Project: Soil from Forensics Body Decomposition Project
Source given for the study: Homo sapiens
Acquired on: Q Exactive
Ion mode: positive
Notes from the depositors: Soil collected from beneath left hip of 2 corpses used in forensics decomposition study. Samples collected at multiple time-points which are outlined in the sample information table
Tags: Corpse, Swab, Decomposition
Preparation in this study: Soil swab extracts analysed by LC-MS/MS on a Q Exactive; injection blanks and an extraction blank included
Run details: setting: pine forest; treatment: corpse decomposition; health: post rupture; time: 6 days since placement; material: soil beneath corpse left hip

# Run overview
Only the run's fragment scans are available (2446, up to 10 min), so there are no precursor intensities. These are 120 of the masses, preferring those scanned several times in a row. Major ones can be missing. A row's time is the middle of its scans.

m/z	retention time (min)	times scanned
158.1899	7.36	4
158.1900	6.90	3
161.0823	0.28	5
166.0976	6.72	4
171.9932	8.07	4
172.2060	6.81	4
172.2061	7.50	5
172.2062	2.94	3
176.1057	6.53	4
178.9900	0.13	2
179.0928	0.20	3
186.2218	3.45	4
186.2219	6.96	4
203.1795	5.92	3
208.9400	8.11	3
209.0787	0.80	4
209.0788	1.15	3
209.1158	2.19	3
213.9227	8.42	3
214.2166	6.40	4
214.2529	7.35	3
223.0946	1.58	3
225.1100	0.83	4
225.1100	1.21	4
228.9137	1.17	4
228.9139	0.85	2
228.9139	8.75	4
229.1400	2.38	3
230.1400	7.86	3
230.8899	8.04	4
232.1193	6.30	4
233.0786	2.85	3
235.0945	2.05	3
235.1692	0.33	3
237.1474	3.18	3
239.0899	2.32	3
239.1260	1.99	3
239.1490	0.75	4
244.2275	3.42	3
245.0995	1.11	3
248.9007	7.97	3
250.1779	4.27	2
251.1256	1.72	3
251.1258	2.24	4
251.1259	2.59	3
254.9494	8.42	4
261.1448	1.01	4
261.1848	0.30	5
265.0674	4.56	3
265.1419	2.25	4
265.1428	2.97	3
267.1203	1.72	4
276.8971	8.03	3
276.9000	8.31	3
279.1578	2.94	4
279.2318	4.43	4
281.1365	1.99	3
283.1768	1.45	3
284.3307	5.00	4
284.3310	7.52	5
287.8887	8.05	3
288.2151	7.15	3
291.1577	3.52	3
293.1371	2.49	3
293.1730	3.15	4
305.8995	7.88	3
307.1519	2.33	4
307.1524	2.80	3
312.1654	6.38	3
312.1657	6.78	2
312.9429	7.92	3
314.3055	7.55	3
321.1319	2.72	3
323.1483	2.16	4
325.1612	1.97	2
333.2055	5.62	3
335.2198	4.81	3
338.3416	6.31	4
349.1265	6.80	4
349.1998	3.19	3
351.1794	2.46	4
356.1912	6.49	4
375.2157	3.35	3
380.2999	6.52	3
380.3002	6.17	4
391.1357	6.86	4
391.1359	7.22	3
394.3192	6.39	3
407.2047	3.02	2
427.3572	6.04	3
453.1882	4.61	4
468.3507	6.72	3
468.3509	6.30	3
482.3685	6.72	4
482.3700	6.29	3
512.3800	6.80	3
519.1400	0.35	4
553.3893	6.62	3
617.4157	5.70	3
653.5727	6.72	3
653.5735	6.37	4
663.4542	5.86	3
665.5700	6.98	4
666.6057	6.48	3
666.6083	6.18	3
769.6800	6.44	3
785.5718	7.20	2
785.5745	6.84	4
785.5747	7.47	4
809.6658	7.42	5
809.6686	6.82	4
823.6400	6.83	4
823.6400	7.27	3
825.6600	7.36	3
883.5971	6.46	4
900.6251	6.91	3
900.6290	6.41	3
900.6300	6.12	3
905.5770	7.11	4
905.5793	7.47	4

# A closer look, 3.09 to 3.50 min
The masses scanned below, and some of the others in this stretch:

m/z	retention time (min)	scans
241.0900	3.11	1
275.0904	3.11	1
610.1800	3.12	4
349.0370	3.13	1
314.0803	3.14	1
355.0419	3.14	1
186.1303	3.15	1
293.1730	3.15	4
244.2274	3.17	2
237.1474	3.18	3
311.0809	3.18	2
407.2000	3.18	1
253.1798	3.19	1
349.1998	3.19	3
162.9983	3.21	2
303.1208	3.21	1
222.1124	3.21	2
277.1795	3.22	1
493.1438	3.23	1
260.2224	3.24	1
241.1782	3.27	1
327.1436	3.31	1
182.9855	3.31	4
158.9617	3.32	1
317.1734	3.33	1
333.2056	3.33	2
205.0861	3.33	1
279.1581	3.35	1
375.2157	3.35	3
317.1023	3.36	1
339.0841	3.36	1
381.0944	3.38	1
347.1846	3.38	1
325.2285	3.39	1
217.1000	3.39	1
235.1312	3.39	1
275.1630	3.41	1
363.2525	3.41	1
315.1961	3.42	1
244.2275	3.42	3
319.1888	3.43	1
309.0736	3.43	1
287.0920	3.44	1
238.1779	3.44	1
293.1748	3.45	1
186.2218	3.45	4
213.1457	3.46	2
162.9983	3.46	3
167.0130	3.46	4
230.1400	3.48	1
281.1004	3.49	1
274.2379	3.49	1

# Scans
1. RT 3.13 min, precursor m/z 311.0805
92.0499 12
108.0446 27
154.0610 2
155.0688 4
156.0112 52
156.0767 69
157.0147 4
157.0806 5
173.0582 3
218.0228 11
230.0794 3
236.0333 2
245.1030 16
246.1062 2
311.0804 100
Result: Neutral formula C12H14N4O4S ([M+H]+); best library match Sulfadimethoxine, SMILES COc1cc(NS(=O)(=O)c2ccc(N)cc2)nc(OC)n1. The isomer Sulfadoxine (COc1ncnc(NS(=O)(=O)c2ccc(N)cc2)c1OC) fits about as well.

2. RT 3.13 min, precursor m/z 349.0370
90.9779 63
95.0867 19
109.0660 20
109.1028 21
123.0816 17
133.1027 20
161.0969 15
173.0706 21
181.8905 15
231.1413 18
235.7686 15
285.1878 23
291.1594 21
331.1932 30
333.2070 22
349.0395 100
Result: Comes out with scan 1, and the two masses fit one molecule, C12H14N4O4S, as [M+H]+ there and [M+K]+ here. The ion is then C12H14KN4O4S+.

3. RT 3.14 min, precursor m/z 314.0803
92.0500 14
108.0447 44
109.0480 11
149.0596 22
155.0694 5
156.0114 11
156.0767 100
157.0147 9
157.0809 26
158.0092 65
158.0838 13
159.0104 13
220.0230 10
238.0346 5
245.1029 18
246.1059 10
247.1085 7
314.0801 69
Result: Ranked ion formulas (unconfirmed): C12H16N3O5S+, score 0.29. By mass alone: 156.0767 C6H10N3O2+, 92.0500 C6H6N+.

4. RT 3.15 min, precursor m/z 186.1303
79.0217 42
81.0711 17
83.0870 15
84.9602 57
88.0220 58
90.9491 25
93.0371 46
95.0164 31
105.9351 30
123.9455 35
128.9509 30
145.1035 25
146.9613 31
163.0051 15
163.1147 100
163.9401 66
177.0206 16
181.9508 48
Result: Best ion formula, uncertain: C10H20NS+. Much of the strong signal is not assigned to this ion.

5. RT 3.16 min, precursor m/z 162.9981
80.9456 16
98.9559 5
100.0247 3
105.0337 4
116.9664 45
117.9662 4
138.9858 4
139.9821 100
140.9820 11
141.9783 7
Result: Likely inorganic or metal-containing ion. (p = 0.80)

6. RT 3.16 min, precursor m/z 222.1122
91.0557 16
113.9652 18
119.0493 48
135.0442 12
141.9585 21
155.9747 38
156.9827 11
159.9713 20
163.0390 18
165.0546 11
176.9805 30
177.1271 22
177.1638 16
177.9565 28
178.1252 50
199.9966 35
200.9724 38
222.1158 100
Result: Neutral losses: C3H9N to 163.0390.

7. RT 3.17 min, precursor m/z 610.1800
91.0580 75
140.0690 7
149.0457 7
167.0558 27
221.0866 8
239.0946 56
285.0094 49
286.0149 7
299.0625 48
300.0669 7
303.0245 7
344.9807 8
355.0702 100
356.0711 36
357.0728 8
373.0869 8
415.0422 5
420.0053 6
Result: Likely siloxane background ion. (p = 0.95)

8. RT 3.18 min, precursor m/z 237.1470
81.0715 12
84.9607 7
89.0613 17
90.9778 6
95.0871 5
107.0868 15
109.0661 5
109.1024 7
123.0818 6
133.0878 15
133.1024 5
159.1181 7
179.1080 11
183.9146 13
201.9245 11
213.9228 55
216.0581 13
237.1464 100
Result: By mass alone: 109.1024 C8H13+.

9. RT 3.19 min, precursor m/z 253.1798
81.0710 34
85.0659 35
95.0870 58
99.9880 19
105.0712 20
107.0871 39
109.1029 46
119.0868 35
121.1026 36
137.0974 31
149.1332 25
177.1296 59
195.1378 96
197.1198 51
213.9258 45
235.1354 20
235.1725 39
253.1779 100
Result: By mass alone: 149.1332 C11H17+, 137.0974 C9H13O+, 119.0868 C9H11+, 85.0659 C5H9O+, 81.0710 C6H9+.

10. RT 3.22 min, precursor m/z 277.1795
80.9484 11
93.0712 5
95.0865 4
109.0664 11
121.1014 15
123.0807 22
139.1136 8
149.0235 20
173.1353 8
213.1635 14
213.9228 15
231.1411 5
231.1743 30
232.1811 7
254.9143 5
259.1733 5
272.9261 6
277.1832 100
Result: Ranked ion formulas (unconfirmed): C17H25O3+, score 0.82. Neutral losses: CH2O2 to 231.1743, CH2O2 + H2O to 213.1635. By mass alone: 121.1014 C9H13+, 95.0865 C7H11+.

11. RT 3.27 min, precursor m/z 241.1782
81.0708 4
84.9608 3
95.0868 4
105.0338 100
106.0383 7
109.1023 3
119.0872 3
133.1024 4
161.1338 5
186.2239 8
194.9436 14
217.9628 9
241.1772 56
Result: Ranked ion formulas (unconfirmed): C14H25O3+, score 0.15.

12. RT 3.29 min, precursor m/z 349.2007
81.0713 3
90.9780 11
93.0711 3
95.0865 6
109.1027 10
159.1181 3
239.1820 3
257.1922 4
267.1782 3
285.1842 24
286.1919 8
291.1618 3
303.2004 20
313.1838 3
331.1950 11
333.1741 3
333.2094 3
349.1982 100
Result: Neutral losses: CH2O2 + H2O to 285.1842. By mass alone: 159.1181 C12H15+, 95.0865 C7H11+, 93.0711 C7H9+.

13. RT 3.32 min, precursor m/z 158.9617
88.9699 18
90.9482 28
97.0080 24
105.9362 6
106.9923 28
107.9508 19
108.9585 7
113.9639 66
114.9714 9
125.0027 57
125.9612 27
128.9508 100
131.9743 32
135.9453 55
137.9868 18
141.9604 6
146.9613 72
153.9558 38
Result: Likely salt cluster ion. (p = 0.80)

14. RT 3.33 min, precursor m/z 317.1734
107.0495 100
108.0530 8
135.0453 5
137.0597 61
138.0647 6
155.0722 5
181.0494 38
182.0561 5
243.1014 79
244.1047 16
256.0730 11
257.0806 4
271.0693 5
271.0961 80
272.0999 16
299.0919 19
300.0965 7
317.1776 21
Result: Best ion formula, uncertain: C19H25O4+. (p = 0.50)

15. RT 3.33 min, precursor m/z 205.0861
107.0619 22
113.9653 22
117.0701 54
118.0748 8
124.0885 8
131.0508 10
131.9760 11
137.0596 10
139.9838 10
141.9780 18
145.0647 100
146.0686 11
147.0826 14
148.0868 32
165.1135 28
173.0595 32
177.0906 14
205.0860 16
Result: Likely formula C12H12O3 ([M+H]+, ion C12H13O3+). (p = 0.83)

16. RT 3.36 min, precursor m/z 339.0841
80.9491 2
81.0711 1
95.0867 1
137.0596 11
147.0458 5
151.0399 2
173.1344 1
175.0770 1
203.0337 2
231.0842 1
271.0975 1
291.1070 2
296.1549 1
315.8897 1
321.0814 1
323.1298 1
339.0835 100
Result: Best ion formula, uncertain: C17H16NaO6+. A better scan would help confirm this. (p = 0.73)

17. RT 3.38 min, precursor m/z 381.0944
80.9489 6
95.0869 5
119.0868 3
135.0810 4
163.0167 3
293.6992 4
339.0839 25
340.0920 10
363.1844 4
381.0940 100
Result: Best ion formula, uncertain: C19H18NaO7+. (p = 0.74)

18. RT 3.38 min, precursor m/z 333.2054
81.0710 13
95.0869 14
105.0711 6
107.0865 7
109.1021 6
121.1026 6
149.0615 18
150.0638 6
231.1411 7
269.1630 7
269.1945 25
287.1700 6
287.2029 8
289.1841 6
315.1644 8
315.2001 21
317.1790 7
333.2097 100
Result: By mass alone: 109.1021 C8H13+, 107.0865 C8H11+, 105.0711 C8H9+, 81.0710 C6H9+.

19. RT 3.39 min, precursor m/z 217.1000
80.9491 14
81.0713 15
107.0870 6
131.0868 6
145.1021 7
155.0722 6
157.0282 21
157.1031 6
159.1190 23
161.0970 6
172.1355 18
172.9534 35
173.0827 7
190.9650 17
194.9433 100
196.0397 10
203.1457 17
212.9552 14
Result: By mass alone: 145.1021 C11H13+, 131.0868 C10H11+.

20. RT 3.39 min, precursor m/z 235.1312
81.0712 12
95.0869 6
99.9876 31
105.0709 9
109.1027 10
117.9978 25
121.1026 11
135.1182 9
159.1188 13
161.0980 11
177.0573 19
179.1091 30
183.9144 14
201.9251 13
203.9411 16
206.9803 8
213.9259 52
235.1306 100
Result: Unknown.

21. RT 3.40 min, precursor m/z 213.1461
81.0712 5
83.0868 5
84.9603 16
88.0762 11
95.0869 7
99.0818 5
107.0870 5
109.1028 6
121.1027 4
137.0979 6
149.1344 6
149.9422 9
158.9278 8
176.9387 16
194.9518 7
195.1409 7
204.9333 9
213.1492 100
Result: No annotation.

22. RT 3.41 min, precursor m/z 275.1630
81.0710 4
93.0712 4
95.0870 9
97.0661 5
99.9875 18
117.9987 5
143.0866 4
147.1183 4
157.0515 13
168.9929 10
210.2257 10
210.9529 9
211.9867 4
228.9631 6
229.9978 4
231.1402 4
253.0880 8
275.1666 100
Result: Best ion formula, uncertain: C17H23O3+. A better scan would help confirm this.

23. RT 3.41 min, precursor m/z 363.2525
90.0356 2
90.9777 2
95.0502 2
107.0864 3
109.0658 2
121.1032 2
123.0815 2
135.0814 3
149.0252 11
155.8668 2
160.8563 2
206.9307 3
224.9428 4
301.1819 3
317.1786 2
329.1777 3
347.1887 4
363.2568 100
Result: By mass alone: 135.0814 C9H11O+, 123.0815 C8H11O+, 109.0658 C7H9O+, 107.0864 C8H11+, 95.0502 C6H7O+.

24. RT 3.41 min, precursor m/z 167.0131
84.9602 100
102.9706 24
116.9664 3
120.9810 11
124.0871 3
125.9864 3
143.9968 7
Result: Likely inorganic or metal-containing ion. (p = 0.80)

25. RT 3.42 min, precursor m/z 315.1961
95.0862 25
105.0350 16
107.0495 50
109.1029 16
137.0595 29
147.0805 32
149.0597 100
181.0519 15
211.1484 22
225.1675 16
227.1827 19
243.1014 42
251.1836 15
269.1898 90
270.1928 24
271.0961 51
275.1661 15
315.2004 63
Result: Neutral losses: CH2O2 to 269.1898. By mass alone: 95.0862 C7H11+.

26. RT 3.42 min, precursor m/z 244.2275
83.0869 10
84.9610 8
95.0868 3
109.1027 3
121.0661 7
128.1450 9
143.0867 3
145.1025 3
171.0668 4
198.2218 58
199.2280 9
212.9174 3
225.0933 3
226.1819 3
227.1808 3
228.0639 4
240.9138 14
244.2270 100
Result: Likely formula C14H29NO2 ([M+H]+, ion C14H30NO2+). (p = 0.79). Likely class: Carboxylic acids and derivatives.
Candidates for C14H29NO2 [M+H]+, with the chance of each:
- CCCCCCCCNC(C(=O)O)C(C)CC (0.24)
- 2-Amino-tetradecanoic acid, CCCCCCCCCCCCC(N)C(=O)O (0.05)
- CCCCCCNC(CCCCCC)C(=O)O (in silico) (0.03)
- CCCCCCCNC(CCCCC)C(=O)O (in silico) (0.03)
- not listed (0.65)

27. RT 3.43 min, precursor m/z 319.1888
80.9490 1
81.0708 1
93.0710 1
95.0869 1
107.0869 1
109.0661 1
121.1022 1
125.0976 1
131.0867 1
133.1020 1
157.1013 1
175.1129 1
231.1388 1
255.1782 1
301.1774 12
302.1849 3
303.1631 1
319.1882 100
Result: Ranked ion formulas (unconfirmed): C17H28NaO4+, score 0.08. Neutral losses: H2O to 301.1774. By mass alone: 133.1020 C10H13+, 121.1022 C9H13+, 109.0661 C7H9O+, 93.0710 C7H9+, 81.0708 C6H9+.

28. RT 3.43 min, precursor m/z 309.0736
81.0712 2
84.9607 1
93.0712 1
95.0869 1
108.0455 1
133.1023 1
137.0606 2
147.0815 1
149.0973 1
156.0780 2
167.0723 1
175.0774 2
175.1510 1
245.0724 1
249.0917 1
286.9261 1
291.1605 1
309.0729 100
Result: Best ion formula, uncertain: C16H14NaO5+. This ion alone may not settle the call.

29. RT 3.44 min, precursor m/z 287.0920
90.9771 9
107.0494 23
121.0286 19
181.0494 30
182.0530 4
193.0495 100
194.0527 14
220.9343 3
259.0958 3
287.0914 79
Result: Likely formula C16H14O5 ([M+H]+, ion C16H15O5+). (p = 0.77)

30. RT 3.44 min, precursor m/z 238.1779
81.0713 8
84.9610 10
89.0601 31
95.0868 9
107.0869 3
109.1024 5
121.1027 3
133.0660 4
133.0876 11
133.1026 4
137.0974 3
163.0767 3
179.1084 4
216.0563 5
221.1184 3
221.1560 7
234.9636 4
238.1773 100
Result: Ion formula C12H25NNaO2+; adduct and structure open. This ion alone may not settle the call.

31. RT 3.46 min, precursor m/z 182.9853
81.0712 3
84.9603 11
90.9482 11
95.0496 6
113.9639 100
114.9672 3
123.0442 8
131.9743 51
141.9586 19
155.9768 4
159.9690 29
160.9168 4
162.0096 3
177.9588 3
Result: Likely inorganic or metal-containing ion. (p = 0.80)

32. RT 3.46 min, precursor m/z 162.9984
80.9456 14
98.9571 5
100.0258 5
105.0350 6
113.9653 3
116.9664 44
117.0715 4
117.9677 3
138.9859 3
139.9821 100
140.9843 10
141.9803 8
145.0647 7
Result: Likely inorganic or metal-containing ion. (p = 0.80)

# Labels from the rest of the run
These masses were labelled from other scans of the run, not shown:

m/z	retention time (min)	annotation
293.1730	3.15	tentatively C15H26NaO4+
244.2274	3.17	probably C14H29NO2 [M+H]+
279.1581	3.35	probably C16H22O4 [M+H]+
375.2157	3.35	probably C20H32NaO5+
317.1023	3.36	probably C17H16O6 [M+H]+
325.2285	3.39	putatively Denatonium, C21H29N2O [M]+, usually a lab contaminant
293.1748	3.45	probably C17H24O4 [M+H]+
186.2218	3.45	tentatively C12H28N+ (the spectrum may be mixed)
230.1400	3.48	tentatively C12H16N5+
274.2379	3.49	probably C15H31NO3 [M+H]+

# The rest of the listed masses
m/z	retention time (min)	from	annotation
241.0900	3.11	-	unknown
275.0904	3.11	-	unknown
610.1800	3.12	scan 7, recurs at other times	probably a siloxane background ion (perhaps background, or a peak's tail)
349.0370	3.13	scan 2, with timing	probably [M+K]+ of the molecule that gives 311.0809 (putatively Sulfadimethoxine or an isomer), often an added standard
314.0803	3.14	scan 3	unknown
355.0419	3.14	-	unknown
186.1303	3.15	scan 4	tentatively C10H20NS+ (the spectrum may be mixed)
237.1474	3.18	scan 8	unknown
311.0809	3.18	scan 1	putatively Sulfadimethoxine or an isomer, C12H14N4O4S [M+H]+, often an added standard
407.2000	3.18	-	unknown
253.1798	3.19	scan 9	unknown
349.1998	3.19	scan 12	unknown
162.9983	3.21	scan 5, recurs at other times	probably an inorganic or metal-containing ion (perhaps background, or a peak's tail)
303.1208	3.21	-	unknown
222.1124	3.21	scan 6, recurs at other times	unknown (perhaps background, or a peak's tail)
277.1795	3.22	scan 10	unknown
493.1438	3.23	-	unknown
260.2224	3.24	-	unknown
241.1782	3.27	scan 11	unknown
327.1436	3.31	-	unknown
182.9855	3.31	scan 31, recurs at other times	probably an inorganic or metal-containing ion (perhaps background, or a peak's tail)
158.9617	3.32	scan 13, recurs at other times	probably a salt cluster ion (perhaps background, or a peak's tail)
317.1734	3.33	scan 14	tentatively C19H25O4+
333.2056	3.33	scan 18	unknown
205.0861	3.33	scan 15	probably C12H12O3 [M+H]+
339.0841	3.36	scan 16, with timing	probably [M+Na]+ of the molecule that gives 317.1023 (C17H16O6)
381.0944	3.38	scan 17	tentatively C19H18NaO7+
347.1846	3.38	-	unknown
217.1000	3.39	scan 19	unknown
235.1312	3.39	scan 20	unknown
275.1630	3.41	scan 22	tentatively C17H23O3+
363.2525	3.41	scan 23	unknown
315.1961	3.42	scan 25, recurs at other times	unknown (perhaps background, or a peak's tail)
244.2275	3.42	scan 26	probably C14H29NO2 [M+H]+
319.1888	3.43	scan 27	unknown
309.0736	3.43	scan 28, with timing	probably [M+Na]+ of the molecule that gives 287.0920 (C16H14O5)
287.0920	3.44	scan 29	probably C16H14O5 [M+H]+
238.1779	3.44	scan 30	probably C12H25NNaO2+
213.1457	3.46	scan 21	unknown
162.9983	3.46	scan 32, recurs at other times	probably an inorganic or metal-containing ion (perhaps background, or a peak's tail)
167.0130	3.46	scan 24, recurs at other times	probably an inorganic or metal-containing ion (perhaps background, or a peak's tail)
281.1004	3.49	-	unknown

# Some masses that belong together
- At 3.18 min, 2 masses probably come from one molecule, putatively Sulfadimethoxine or an isomer (C12H14N4O4S), often an added standard: 311.0809 [M+H]+ and 349.0370 [M+K]+.
- At 3.36 min, 2 masses probably come from one molecule, C17H16O6: 317.1023 [M+H]+ and 339.0841 [M+Na]+.
- At 3.44 min, 2 masses probably come from one molecule, C16H14O5: 287.0920 [M+H]+ and 309.0736 [M+Na]+.